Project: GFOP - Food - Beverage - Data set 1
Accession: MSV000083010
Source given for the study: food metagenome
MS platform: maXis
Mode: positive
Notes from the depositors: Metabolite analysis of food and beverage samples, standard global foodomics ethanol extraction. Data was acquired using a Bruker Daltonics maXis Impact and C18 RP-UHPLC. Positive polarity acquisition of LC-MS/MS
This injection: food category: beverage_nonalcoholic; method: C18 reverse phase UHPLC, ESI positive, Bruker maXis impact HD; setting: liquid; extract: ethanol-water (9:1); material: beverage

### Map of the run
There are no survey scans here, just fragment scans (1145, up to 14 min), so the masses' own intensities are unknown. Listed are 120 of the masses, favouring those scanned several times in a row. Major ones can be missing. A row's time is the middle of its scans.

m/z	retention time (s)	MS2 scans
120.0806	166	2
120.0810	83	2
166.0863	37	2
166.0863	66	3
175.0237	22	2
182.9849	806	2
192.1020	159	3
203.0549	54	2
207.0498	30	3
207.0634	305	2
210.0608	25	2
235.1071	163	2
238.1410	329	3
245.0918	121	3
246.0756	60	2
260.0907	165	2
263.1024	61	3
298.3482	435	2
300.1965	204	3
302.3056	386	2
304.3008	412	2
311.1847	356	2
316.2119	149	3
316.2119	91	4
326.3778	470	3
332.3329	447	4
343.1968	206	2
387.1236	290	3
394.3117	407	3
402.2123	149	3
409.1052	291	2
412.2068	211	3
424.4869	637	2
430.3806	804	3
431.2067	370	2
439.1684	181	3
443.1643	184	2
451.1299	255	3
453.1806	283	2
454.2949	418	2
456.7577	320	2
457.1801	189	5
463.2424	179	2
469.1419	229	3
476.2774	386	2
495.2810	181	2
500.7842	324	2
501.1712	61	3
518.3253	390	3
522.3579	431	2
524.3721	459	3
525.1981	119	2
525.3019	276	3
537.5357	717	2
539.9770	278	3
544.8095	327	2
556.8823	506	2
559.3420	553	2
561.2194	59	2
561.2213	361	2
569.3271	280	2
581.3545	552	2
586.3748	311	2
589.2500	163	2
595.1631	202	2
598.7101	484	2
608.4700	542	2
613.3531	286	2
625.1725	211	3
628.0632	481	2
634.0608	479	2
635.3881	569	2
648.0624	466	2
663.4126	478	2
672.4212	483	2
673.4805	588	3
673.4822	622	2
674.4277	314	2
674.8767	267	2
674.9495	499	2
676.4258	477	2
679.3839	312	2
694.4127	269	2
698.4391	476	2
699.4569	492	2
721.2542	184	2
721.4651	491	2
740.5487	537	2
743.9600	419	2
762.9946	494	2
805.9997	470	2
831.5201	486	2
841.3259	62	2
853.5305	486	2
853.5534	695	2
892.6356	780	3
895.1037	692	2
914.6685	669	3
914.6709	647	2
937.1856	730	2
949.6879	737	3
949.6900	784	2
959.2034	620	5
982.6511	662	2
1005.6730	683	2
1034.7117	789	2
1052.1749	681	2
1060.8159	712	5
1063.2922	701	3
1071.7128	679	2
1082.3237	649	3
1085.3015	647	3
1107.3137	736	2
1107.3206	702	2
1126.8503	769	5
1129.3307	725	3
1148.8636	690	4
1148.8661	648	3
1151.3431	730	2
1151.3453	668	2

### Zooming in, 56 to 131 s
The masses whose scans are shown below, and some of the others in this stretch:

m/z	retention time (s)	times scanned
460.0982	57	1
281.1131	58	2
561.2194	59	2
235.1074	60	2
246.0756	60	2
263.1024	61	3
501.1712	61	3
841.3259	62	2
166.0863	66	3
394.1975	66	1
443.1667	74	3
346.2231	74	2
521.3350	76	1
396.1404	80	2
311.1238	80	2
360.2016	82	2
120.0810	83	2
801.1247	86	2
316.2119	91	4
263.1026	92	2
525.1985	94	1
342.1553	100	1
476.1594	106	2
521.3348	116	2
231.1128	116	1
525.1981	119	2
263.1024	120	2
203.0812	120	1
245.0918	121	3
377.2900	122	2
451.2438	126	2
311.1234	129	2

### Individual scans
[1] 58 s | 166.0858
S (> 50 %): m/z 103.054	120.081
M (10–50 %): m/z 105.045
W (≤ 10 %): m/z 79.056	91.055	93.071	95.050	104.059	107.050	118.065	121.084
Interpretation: Best structure, with high confidence: Phenylalanine, NC(Cc1ccccc1)C(=O)O (C9H11NO2, [M+H]+). Confidence 0.94. Likely class: Carboxylic acids and derivatives.
Peak assignments:
  91.055: C7H7+ benzyl/tropylium
  93.071: C7H9+ (piece *Cc1ccccc1)
  95.050: C6H7O+ (loss of C3H5NO)
  103.054: C8H7+ (loss of CH5NO2)
  120.081: C8H10N+ phenylalanine immonium
Possible structures for C9H11NO2 [M+H]+ (probability):
  Phenylalanine, NC(Cc1ccccc1)C(=O)O 94%
  something else 6%

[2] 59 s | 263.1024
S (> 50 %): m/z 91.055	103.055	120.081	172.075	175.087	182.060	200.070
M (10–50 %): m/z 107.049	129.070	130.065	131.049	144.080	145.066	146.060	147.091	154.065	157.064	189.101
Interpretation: The ion is C13H15N2O4+. Confidence 1.00. Likely class: Carboxylic acids and derivatives.
Peak assignments:
  91.055: C7H7+
  103.055: C8H7+
  107.049: C7H7O+
  120.081: C8H10N+
  129.070: C10H9+
  130.065: C9H8N+
  131.049: C9H7O+
  144.080: C10H10N+
  145.066: C10H9O+
  146.060: C9H8NO+
  147.091: C9H11N2+
  154.065: C11H8N+
  157.064: C11H9O+
  172.075: C11H10NO+ (loss of C2H5NO3)
  175.087: C10H11N2O+ (loss of C3H4O3)
  182.060: C12H8NO+
  189.101: C11H13N2O+ (loss of C2H2O3)
  200.070: C12H10NO2+ (loss of CH5NO2)

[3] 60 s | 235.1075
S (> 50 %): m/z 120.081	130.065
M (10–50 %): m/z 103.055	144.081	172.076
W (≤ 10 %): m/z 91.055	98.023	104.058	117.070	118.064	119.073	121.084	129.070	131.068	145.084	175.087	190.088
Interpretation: The ion is C12H15N2O3+. Confidence 0.99. Likely class: Carboxylic acids and derivatives. May be an in-source fragment.
Peak assignments:
  91.055: C7H7+
  98.023: C4H4NO2+
  103.055: C8H7+
  120.081: C8H10N+
  129.070: C10H9+
  130.065: C9H8N+
  144.081: C10H10N+ (loss of C2H5NO3)
  172.076: C11H10NO+ (loss of CH5NO2)
  175.087: C10H11N2O+ (loss of C2H4O2)
  190.088: C11H12NO2+ (loss of CH3NO)

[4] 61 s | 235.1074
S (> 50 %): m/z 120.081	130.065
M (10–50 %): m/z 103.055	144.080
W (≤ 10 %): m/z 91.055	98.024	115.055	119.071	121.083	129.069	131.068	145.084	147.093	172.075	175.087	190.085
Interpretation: The ion is C12H15N2O3+. May be an in-source fragment. Confidence 0.99.
Peak assignments:
  91.055: C7H7+
  98.024: C4H4NO2+
  103.055: C8H7+
  119.071: C5H11O3+
  120.081: C8H10N+
  130.065: C9H8N+
  144.080: C10H10N+ (loss of C2H5NO3)
  172.075: C11H10NO+ (loss of CH5NO2)
  175.087: C10H11N2O+ (loss of C2H4O2)
  190.085: C11H12NO2+ (loss of CH3NO)

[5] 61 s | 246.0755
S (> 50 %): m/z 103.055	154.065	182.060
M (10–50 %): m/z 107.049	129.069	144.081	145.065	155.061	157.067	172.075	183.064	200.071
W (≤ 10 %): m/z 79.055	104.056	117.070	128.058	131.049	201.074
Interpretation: Tentatively 2-(2,5-dioxopyrrol-1-yl)-3-phenylpropanoic acid, O=C(O)C(Cc1ccccc1)N1C(=O)C=CC1=O (C13H11NO4, [M+H]+). Confidence 0.54.
Peak assignments:
  79.055: C6H7+
  103.055: C8H7+
  107.049: C7H7O+
  117.070: C9H9+
  129.069: C10H9+
  131.049: C9H7O+
  144.081: C10H10N+
  145.065: C10H9O+
  154.065: C11H8N+ (loss of C2H4O4)
  172.075: C11H10NO+ (loss of C2H2O3)
  182.060: C12H8NO+ (loss of CH2O2 + H2O)
  200.071: C12H10NO2+ (loss of CH2O2)
Possible structures for C13H11NO4 [M+H]+ (probability):
  2-(2,5-dioxopyrrol-1-yl)-3-phenylpropanoic acid, O=C(O)C(Cc1ccccc1)N1C(=O)C=CC1=O 54%
  CC1(C(=O)O)C=CC=C(N2C(=O)C=CC2=O)C=C1 5%
  something else 41%

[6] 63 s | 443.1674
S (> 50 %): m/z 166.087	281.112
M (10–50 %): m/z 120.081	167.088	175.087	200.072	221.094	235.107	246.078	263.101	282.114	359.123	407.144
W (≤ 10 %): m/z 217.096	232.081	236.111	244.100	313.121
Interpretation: Likely formula C19H26N2O10 ([M+H]+, ion C19H27N2O10+). Confidence 0.93.
Peak assignments:
  120.081: C8H10N+
  166.087: C9H12NO2+
  175.087: C10H11N2O+
  200.072: C12H10NO2+
  217.096: C12H13N2O2+
  232.081: C9H14NO6+
  235.107: C12H15N2O3+
  246.078: C13H12NO4+
  263.101: C13H15N2O4+
  281.112: C13H17N2O5+
  313.121: C17H17N2O4+
  359.123: C18H19N2O6+
  407.144: C19H23N2O8+ (loss of 2 H2O)

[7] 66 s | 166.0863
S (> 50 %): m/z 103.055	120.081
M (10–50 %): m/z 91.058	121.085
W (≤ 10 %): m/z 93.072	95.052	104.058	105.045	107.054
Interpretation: Best structure, with high confidence: Phenylalanine, NC(Cc1ccccc1)C(=O)O (C9H11NO2, [M+H]+). Confidence 0.94.
Peak assignments:
  103.055: C8H7+ (loss of CH5NO2)
  120.081: C8H10N+ phenylalanine immonium
Possible structures for C9H11NO2 [M+H]+ (probability):
  Phenylalanine, NC(Cc1ccccc1)C(=O)O 94%
  something else 6%

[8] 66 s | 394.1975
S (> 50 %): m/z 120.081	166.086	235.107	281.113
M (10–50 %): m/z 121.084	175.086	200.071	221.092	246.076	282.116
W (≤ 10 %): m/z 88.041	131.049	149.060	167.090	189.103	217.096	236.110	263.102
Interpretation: Likely formula C19H27N3O6 ([M+H]+, ion C19H28N3O6+). Confidence 0.76.
Peak assignments:
  88.041: C3H6NO2+
  120.081: C8H10N+
  149.060: C9H9O2+
  166.086: C9H12NO2+
  175.086: C10H11N2O+
  189.103: C11H13N2O+
  200.071: C12H10NO2+
  217.096: C12H13N2O2+
  221.092: C11H13N2O3+
  235.107: C12H15N2O3+
  246.076: C13H12NO4+
  263.102: C13H15N2O4+
  281.113: C13H17N2O5+
Possible structures for C19H27N3O6 [M+H]+ (probability):
  Asp-Leu-Phe, CC(C)CC(NC(=O)C(N)CC(=O)O)C(=O)NC(Cc1ccccc1)C(=O)O 23%
  Leu-Asp-Phe, CC(C)CC(N)C(=O)NC(CC(=O)O)C(=O)NC(Cc1ccccc1)C(=O)O 9%
  Asp-Phe-Leu, CC(C)CC(NC(=O)C(Cc1ccccc1)NC(=O)C(N)CC(=O)O)C(=O)O 6%
  Asp-Phe-Ile, CCC(C)C(NC(=O)C(Cc1ccccc1)NC(=O)C(N)CC(=O)O)C(=O)O 4%
  something else 58%

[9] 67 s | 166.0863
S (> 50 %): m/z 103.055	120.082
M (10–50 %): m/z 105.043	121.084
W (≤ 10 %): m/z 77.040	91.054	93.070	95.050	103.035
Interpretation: Best structure, with high confidence: Phenylalanine, NC(Cc1ccccc1)C(=O)O (C9H11NO2, [M+H]+). Confidence 0.93.
Peak assignments:
  91.054: C7H7+ benzyl/tropylium
  93.070: C7H9+ (piece *Cc1ccccc1)
  103.055: C8H7+ (loss of CH5NO2)
  120.082: C8H10N+ phenylalanine immonium
Possible structures for C9H11NO2 [M+H]+ (probability):
  Phenylalanine, NC(Cc1ccccc1)C(=O)O 93%
  something else 7%

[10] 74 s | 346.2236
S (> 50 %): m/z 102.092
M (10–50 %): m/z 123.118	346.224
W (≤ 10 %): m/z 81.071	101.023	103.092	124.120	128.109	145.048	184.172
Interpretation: Likely formula C17H31NO6 ([M+H]+, ion C17H32NO6+). Confidence 0.99.
Peak assignments:
  81.071: C6H9+
  101.023: C4H5O3+
  102.092: C5H12NO+
  123.118: C9H15+
  128.109: C7H14NO+
  145.048: C6H9O4+
  184.172: C11H22NO+
  346.224: C17H32NO6+ (precursor)
Possible structures for C17H31NO6 [M+H]+ (probability):
  CC1(C)CC(OC(=O)CCC(=O)OCCO)CC(C)(C)N1CCO (in silico) 16%
  CC1(C)CC(OCCOC(=O)CCC(=O)O)CC(C)(C)N1CCO (in silico) 5%
  something else 79%

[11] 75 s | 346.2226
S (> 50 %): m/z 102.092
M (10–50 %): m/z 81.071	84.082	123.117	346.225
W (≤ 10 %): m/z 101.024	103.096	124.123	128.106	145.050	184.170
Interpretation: Likely formula C17H31NO6 ([M+H]+, ion C17H32NO6+). Confidence 0.99.
Peak assignments:
  81.071: C6H9+
  84.082: C5H10N+
  102.092: C5H12NO+
  123.117: C9H15+
  128.106: C7H14NO+
  145.050: C6H9O4+
  184.170: C11H22NO+
  346.225: C17H32NO6+ (precursor)
Possible structures for C17H31NO6 [M+H]+ (probability):
  CC1(C)CC(OC(=O)CCC(=O)OCCO)CC(C)(C)N1CCO (in silico) 16%
  CC1(C)CC(OCCOC(=O)CCC(=O)O)CC(C)(C)N1CCO (in silico) 5%
  something else 79%

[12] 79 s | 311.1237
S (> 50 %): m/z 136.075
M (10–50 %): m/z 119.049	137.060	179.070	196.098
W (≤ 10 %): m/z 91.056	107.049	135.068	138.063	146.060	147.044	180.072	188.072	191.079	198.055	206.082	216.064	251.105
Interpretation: [M+H]+ of C14H18N2O6; a weak lead is COC(=O)C(Cc1ccc(O)cc1)NC(=O)C(N)CC(=O)O or something close to it. Confidence 0.52.
Peak assignments:
  91.056: C7H7+
  107.049: C7H7O+
  119.049: C8H7O+
  136.075: C8H10NO+
  137.060: C8H9O2+
  146.060: C9H8NO+
  147.044: C9H7O2+
  179.070: C10H11O3+
  188.072: C11H10NO2+
  196.098: C10H14NO3+
  198.055: C12H8NO2+
  206.082: C11H12NO3+
  216.064: C12H10NO3+
  251.105: C12H15N2O4+ (loss of C2H4O2)
Possible structures for C14H18N2O6 [M+H]+ (probability):
  COC(=O)C(Cc1ccc(O)cc1)NC(=O)C(N)CC(=O)O 42%
  something else 58%

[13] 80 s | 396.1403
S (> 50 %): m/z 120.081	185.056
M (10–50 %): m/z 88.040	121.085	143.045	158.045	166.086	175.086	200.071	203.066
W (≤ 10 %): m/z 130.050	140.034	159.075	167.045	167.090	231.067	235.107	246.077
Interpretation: [M+H]+ of C17H21N3O8; a weak lead is Asp-Asp-Phe, NC(CC(=O)O)C(=O)NC(CC(=O)O)C(=O)NC(Cc1ccccc1)C(=O)O or something close to it. Confidence 0.62. Likely class: Polypeptides.
Peak assignments:
  88.040: C3H6NO2+
  120.081: C8H10N+
  130.050: C5H8NO3+
  140.034: C6H6NO3+
  143.045: C5H7N2O3+
  158.045: C6H8NO4+
  159.075: C6H11N2O3+
  166.086: C9H12NO2+
  167.045: C7H7N2O3+
  175.086: C10H11N2O+
  185.056: C7H9N2O4+
  200.071: C12H10NO2+
  203.066: C7H11N2O5+
  231.067: C13H11O4+
  235.107: C12H15N2O3+
  246.077: C13H12NO4+

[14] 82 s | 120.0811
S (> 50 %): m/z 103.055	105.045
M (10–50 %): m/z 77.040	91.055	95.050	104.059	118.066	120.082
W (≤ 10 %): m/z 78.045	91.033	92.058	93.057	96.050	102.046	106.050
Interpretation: The ion is C8H10N+. Confidence 1.00.
Peak assignments:
  77.040: C6H5+ (loss of C2H5N)
  91.055: C7H7+ (loss of CH3N)
  103.055: C8H7+ (loss of NH3)
  120.082: C8H10N+ (precursor)

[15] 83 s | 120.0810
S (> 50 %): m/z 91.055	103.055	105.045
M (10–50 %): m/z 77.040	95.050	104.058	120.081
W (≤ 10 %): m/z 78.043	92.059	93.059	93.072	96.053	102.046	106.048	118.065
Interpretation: The ion is C8H10N+. Confidence 1.00.
Peak assignments:
  77.040: C6H5+ (loss of C2H5N)
  91.055: C7H7+ (loss of CH3N)
  103.055: C8H7+ (loss of NH3)
  120.081: C8H10N+ (precursor)

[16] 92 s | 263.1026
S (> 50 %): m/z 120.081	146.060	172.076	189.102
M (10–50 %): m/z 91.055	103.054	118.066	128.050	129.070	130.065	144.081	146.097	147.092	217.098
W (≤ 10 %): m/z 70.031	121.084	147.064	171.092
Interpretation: Likely formula C13H14N2O4 ([M+H]+, ion C13H15N2O4+). Confidence 0.98.
Peak assignments:
  70.031: C3H4NO+
  91.055: C7H7+
  103.054: C8H7+
  118.066: C8H8N+
  120.081: C8H10N+
  128.050: C9H6N+
  129.070: C10H9+
  130.065: C9H8N+
  144.081: C10H10N+
  146.060: C9H8NO+
  146.097: C10H12N+
  147.092: C9H11N2+
  171.092: C11H11N2+ (loss of C2H4O4)
  172.076: C11H10NO+ (loss of C2H5NO3)
  189.102: C11H13N2O+ (loss of C2H2O3)
  217.098: C12H13N2O2+ (loss of CH2O2)
Possible structures for C13H14N2O4 [M+H]+ (probability):
  O=C(O)CC1NC(=O)C(Cc2ccccc2)NC1=O 11%
  2-(3-amino-2,5-dioxopyrrolidin-1-yl)-3-phenylpropanoic acid, NC1CC(=O)N(C(Cc2ccccc2)C(=O)O)C1=O 6%
  6-amino-3-benzyl-1,4-oxazocane-2,5,8-trione, NC1CC(=O)OC(=O)C(Cc2ccccc2)NC1=O 4%
  something else 79%

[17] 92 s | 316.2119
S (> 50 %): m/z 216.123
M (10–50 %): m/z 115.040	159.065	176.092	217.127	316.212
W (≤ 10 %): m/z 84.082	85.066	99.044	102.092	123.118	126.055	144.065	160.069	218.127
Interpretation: Tentatively COC(=O)CCC(=O)OCCN1C(C)(C)CC(O)CC1(C)C (C16H29NO5, [M+H]+). Confidence 0.56.
Peak assignments:
  85.066: C5H9O+
  99.044: C5H7O2+
  102.092: C5H12NO+
  115.040: C5H7O3+
  123.118: C9H15+
  144.065: C6H10NO3+
  159.065: C7H11O4+
  176.092: C7H14NO4+
  216.123: C10H18NO4+
  316.212: C16H30NO5+ (precursor)
Possible structures for C16H29NO5 [M+H]+ (probability):
  COC(=O)CCC(=O)OCCN1C(C)(C)CC(O)CC1(C)C 56%
  C=C(CC(=O)OC)OOCCN1C(C)(C)CC(O)CC1(C)C 6%
  COC(=O)CCC(=O)OCCN1C(C)(C)CCC(O)C1(C)C 3%
  something else 35%

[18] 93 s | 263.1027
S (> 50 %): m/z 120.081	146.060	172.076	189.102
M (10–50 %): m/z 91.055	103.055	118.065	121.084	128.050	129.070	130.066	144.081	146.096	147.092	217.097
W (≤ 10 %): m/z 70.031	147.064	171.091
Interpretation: Likely formula C13H14N2O4 ([M+H]+, ion C13H15N2O4+). Confidence 0.98.
Peak assignments:
  70.031: C3H4NO+
  91.055: C7H7+
  103.055: C8H7+
  118.065: C8H8N+
  120.081: C8H10N+
  128.050: C9H6N+
  129.070: C10H9+
  130.066: C9H8N+
  144.081: C10H10N+
  146.060: C9H8NO+
  146.096: C10H12N+
  147.092: C9H11N2+
  171.091: C11H11N2+ (loss of C2H4O4)
  172.076: C11H10NO+ (loss of C2H5NO3)
  189.102: C11H13N2O+ (loss of C2H2O3)
  217.097: C12H13N2O2+ (loss of CH2O2)
Possible structures for C13H14N2O4 [M+H]+ (probability):
  O=C(O)CC1NC(=O)C(Cc2ccccc2)NC1=O 11%
  2-(3-amino-2,5-dioxopyrrolidin-1-yl)-3-phenylpropanoic acid, NC1CC(=O)N(C(Cc2ccccc2)C(=O)O)C1=O 6%
  6-amino-3-benzyl-1,4-oxazocane-2,5,8-trione, NC1CC(=O)OC(=O)C(Cc2ccccc2)NC1=O 4%
  something else 79%

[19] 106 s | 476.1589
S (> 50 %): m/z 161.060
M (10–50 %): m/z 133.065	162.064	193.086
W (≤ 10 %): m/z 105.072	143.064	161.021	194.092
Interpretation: Tentative composition C20H30NO10S+. Confidence 0.69.
Peak assignments:
  133.065: C9H9O+
  161.060: C10H9O2+
  193.086: C11H13O3+

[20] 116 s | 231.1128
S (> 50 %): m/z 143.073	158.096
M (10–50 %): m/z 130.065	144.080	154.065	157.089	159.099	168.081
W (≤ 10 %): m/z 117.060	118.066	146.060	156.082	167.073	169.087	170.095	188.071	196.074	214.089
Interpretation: Likely Tetrahydroharman-3-carboxylic acid, CC1NC(C(=O)O)Cc2c1[nH]c1ccccc21 (C13H14N2O2, [M+H]+). Confidence 0.73.
Peak assignments:
  118.066: C8H8N+
  130.065: C9H8N+ indolylmethyl (quinolinium)
  144.080: C10H10N+ (loss of C3H5NO2)
  146.060: C9H8NO+ (loss of C4H7NO)
  154.065: C11H8N+ (loss of C2H7NO2)
  156.082: C11H10N+ (loss of C2H5NO2)
  158.096: C11H12N+ (loss of C2H3NO2)
  168.081: C12H10N+ (loss of CH5NO2)
  170.095: C12H12N+ (loss of CH3NO2)
  188.071: C11H10NO2+ (loss of C2H5N)
  214.089: C13H12NO2+ (loss of NH3)
Possible structures for C13H14N2O2 [M+H]+ (probability):
  Tetrahydroharman-3-carboxylic acid, CC1NC(C(=O)O)Cc2c1[nH]c1ccccc21 73%
  CC1c2c([nH]c3ccccc23)CNC1C(=O)O 4%
  something else 23%

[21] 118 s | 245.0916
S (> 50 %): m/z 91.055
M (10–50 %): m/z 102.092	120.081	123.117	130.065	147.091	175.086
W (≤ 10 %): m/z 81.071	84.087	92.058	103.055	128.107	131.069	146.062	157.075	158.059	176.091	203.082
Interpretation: The ion is C13H13N2O3+. Confidence 0.99.
Peak assignments:
  81.071: C6H9+
  91.055: C7H7+
  103.055: C8H7+
  120.081: C8H10N+
  130.065: C9H8N+
  147.091: C9H11N2+ (loss of C4H2O3)
  157.075: C10H9N2+ (loss of C3H4O3)
  158.059: C10H8NO+ (loss of C3H5NO2)
  175.086: C10H11N2O+ (loss of C3H2O2)
  203.082: C11H11N2O2+ (loss of C2H2O)

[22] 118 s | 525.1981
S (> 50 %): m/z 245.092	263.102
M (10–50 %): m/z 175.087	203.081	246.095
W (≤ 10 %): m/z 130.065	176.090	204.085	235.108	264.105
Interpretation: The ion is C26H29N4O8+. Confidence 1.00.
Peak assignments:
  175.087: C10H11N2O+
  203.081: C11H11N2O2+
  245.092: C13H13N2O3+
  263.102: C13H15N2O4+

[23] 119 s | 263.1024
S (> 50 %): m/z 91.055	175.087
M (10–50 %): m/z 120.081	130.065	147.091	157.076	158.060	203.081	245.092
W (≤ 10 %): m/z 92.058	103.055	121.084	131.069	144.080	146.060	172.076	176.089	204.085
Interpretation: [M+H]+ of C13H14N2O4; probably O=C(O)CC1NC(=O)C(Cc2ccccc2)NC1=O or a near isomer. Confidence 0.71.
Peak assignments:
  91.055: C7H7+
  103.055: C8H7+
  120.081: C8H10N+
  130.065: C9H8N+
  147.091: C9H11N2+
  157.076: C10H9N2+
  158.060: C10H8NO+
  175.087: C10H11N2O+ (loss of C3H4O3)
  203.081: C11H11N2O2+ (loss of C2H4O2)
  245.092: C13H13N2O3+ (loss of H2O)

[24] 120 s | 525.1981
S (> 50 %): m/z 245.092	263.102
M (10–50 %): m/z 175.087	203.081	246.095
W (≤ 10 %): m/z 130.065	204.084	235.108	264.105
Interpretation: Comes out with scan 23, and together they fit one molecule, C13H14N2O4, as [M+H]+ there and [2M+H]+ here. So this ion is probably C26H29N4O8+.
Peak assignments:
  175.087: C10H11N2O+
  203.081: C11H11N2O2+
  245.092: C13H13N2O3+
  263.102: C13H15N2O4+

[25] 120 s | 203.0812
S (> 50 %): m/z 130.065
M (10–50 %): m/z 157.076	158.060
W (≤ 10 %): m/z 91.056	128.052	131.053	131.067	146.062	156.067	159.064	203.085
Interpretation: Likely formula C11H10N2O2 ([M+H]+, ion C11H11N2O2+). Confidence 0.75.
Peak assignments:
  130.065: C9H8N+ (loss of C2H3NO2)
  157.076: C10H9N2+ (loss of CH2O2)
  158.060: C10H8NO+ (loss of CH3NO)

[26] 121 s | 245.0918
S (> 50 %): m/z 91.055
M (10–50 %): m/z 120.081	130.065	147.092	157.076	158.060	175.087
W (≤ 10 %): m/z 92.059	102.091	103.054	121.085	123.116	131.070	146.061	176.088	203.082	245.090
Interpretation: Appears at about the same time as scan 23, and the two masses fit one molecule, C13H14N2O4, as [M+H]+ there and [M+H-H2O]+ here. The ion is then C13H13N2O3+.
Peak assignments:
  91.055: C7H7+
  120.081: C8H10N+
  130.065: C9H8N+
  147.092: C9H11N2+ (loss of C4H2O3)
  157.076: C10H9N2+ (loss of C3H4O3)
  158.060: C10H8NO+ (loss of C3H5NO2)
  175.087: C10H11N2O+ (loss of C3H2O2)
  203.082: C11H11N2O2+ (loss of C2H2O)
  245.090: C13H13N2O3+ (precursor)

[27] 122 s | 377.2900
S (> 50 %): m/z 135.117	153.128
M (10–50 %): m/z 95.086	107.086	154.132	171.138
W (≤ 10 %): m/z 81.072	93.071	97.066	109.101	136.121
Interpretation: The ion is C20H41O6+. Confidence 1.00.
Peak assignments:
  93.071: C7H9+
  95.086: C7H11+
  97.066: C6H9O+
  107.086: C8H11+
  109.101: C8H13+
  135.117: C10H15+
  153.128: C10H17O+
  171.138: C10H19O2+
Possible structures for C10H20O3 [2M+H]+ (probability):
  p-Menthane-1,2,8-triol, CC(C)(O)C1CCC(C)(O)C(O)C1 17%
  Mullilam diol, CC(C)C1(O)CCC(C)(O)C(O)C1 7%
  4-(2-hydroxypropan-2-yl)-1-methylcyclohexane-1,3-diol, CC1(O)CCC(C(C)(C)O)C(O)C1 3%
  something else 73%

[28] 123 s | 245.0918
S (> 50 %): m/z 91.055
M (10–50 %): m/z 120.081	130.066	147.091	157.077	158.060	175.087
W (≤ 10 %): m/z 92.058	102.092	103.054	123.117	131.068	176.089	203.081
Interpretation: Comes out with scan 23, and together they fit one molecule, C13H14N2O4, as [M+H]+ there and [M+H-H2O]+ here. The ion is then C13H13N2O3+.
Peak assignments:
  91.055: C7H7+
  103.054: C8H7+
  120.081: C8H10N+
  130.066: C9H8N+
  147.091: C9H11N2+ (loss of C4H2O3)
  157.077: C10H9N2+ (loss of C3H4O3)
  158.060: C10H8NO+ (loss of C3H5NO2)
  175.087: C10H11N2O+ (loss of C3H2O2)
  203.081: C11H11N2O2+ (loss of C2H2O)

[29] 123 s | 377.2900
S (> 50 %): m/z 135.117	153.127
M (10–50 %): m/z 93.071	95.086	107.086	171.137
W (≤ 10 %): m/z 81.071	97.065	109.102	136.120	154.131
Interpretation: The ion is C20H41O6+. Confidence 1.00.
Peak assignments:
  93.071: C7H9+
  95.086: C7H11+
  97.065: C6H9O+
  107.086: C8H11+
  109.102: C8H13+
  135.117: C10H15+
  153.127: C10H17O+
  171.137: C10H19O2+
Possible structures for C10H20O3 [2M+H]+ (probability):
  p-Menthane-1,2,8-triol, CC(C)(O)C1CCC(C)(O)C(O)C1 17%
  Mullilam diol, CC(C)C1(O)CCC(C)(O)C(O)C1 7%
  4-(2-hydroxypropan-2-yl)-1-methylcyclohexane-1,3-diol, CC1(O)CCC(C(C)(C)O)C(O)C1 3%
  something else 73%

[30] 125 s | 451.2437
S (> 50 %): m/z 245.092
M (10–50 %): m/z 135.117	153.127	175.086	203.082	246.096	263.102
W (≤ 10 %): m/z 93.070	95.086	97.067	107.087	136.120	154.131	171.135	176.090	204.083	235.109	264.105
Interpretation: Tentative composition C23H35N2O7+. Confidence 0.75.
Peak assignments:
  95.086: C7H11+
  135.117: C10H15+
  153.127: C10H17O+
  175.086: C10H11N2O+
  203.082: C11H11N2O2+
  245.092: C13H13N2O3+
  263.102: C13H15N2O4+

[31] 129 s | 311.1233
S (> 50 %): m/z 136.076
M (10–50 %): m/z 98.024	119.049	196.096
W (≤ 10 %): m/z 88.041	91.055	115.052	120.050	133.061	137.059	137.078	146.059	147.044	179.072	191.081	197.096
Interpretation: [M+H]+ of C14H18N2O6; a weak lead is COC(=O)C(Cc1ccc(O)cc1)NC(=O)C(N)CC(=O)O or something close to it. Confidence 0.52.
Peak assignments:
  88.041: C3H6NO2+
  91.055: C7H7+
  98.024: C4H4NO2+
  119.049: C8H7O+
  133.061: C4H9N2O3+
  136.076: C8H10NO+
  137.059: C8H9O2+
  147.044: C9H7O2+
  179.072: C10H11O3+
  191.081: C10H11N2O2+
  196.096: C10H14NO3+
Possible structures for C14H18N2O6 [M+H]+ (probability):
  COC(=O)C(Cc1ccc(O)cc1)NC(=O)C(N)CC(=O)O 35%
  something else 65%

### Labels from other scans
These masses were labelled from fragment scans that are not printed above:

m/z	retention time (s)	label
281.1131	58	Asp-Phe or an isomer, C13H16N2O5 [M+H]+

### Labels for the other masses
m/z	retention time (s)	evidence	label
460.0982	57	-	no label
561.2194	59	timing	probably [2M+H]+ of the molecule that gives 281.1131 (Asp-Phe or an isomer)
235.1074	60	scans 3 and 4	C12H15N2O3+
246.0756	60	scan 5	tentatively 2-(2,5-dioxopyrrol-1-yl)-3-phenylpropanoic acid, C13H11NO4 [M+H]+
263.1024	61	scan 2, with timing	probably [M+NH4]+ of the molecule that gives 246.0756 (C13H11NO4)
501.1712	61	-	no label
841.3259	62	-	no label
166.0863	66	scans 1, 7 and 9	Phenylalanine, C9H11NO2 [M+H]+
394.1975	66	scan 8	probably C19H27N3O6 [M+H]+
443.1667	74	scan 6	probably C19H26N2O10 [M+H]+
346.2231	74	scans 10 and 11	probably C17H31NO6 [M+H]+
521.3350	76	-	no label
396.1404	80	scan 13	tentatively Asp-Asp-Phe or an isomer, C17H21N3O8 [M+H]+
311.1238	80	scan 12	tentatively COC(=O)C(Cc1ccc(O)cc1)NC(=O)C(N)CC(=O)O or an isomer, C14H18N2O6 [M+H]+
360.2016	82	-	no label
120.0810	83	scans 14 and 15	C8H10N+
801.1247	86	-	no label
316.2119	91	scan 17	tentatively COC(=O)CCC(=O)OCCN1C(C)(C)CC(O)CC1(C)C, C16H29NO5 [M+H]+, usually a lab contaminant
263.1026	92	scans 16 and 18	probably C13H14N2O4 [M+H]+
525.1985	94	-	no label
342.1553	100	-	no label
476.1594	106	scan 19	tentatively C20H30NO10S+
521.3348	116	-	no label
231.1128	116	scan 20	likely Tetrahydroharman-3-carboxylic acid, C13H14N2O2 [M+H]+
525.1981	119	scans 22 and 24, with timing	probably [2M+H]+ of the molecule that gives 263.1024 (likely O=C(O)CC1NC(=O)C(Cc2ccccc2)NC1=O or an isomer)
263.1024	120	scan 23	likely O=C(O)CC1NC(=O)C(Cc2ccccc2)NC1=O or an isomer, C13H14N2O4 [M+H]+
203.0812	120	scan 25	probably C11H10N2O2 [M+H]+
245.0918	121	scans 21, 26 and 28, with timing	probably [M+H-H2O]+ of the molecule that gives 263.1024 (likely O=C(O)CC1NC(=O)C(Cc2ccccc2)NC1=O or an isomer)
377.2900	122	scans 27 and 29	C20H41O6+
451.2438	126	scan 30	tentatively C23H35N2O7+
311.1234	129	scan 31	tentatively COC(=O)C(Cc1ccc(O)cc1)NC(=O)C(N)CC(=O)O or an isomer, C14H18N2O6 [M+H]+

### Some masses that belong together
- At 58 s, 2 masses probably come from one molecule, Asp-Phe or an isomer (C13H16N2O5): 281.1131 [M+H]+ and 561.2194 [2M+H]+.
- At 60 s, 2 masses probably come from one molecule, tentatively 2-(2,5-dioxopyrrol-1-yl)-3-phenylpropanoic acid (C13H11NO4): 246.0756 [M+H]+ and 263.1024 [M+NH4]+.
- At 120 s, 3 masses probably come from one molecule, likely O=C(O)CC1NC(=O)C(Cc2ccccc2)NC1=O or an isomer (C13H14N2O4): 263.1024 [M+H]+, 245.0918 [M+H-H2O]+ and 525.1981 [2M+H]+.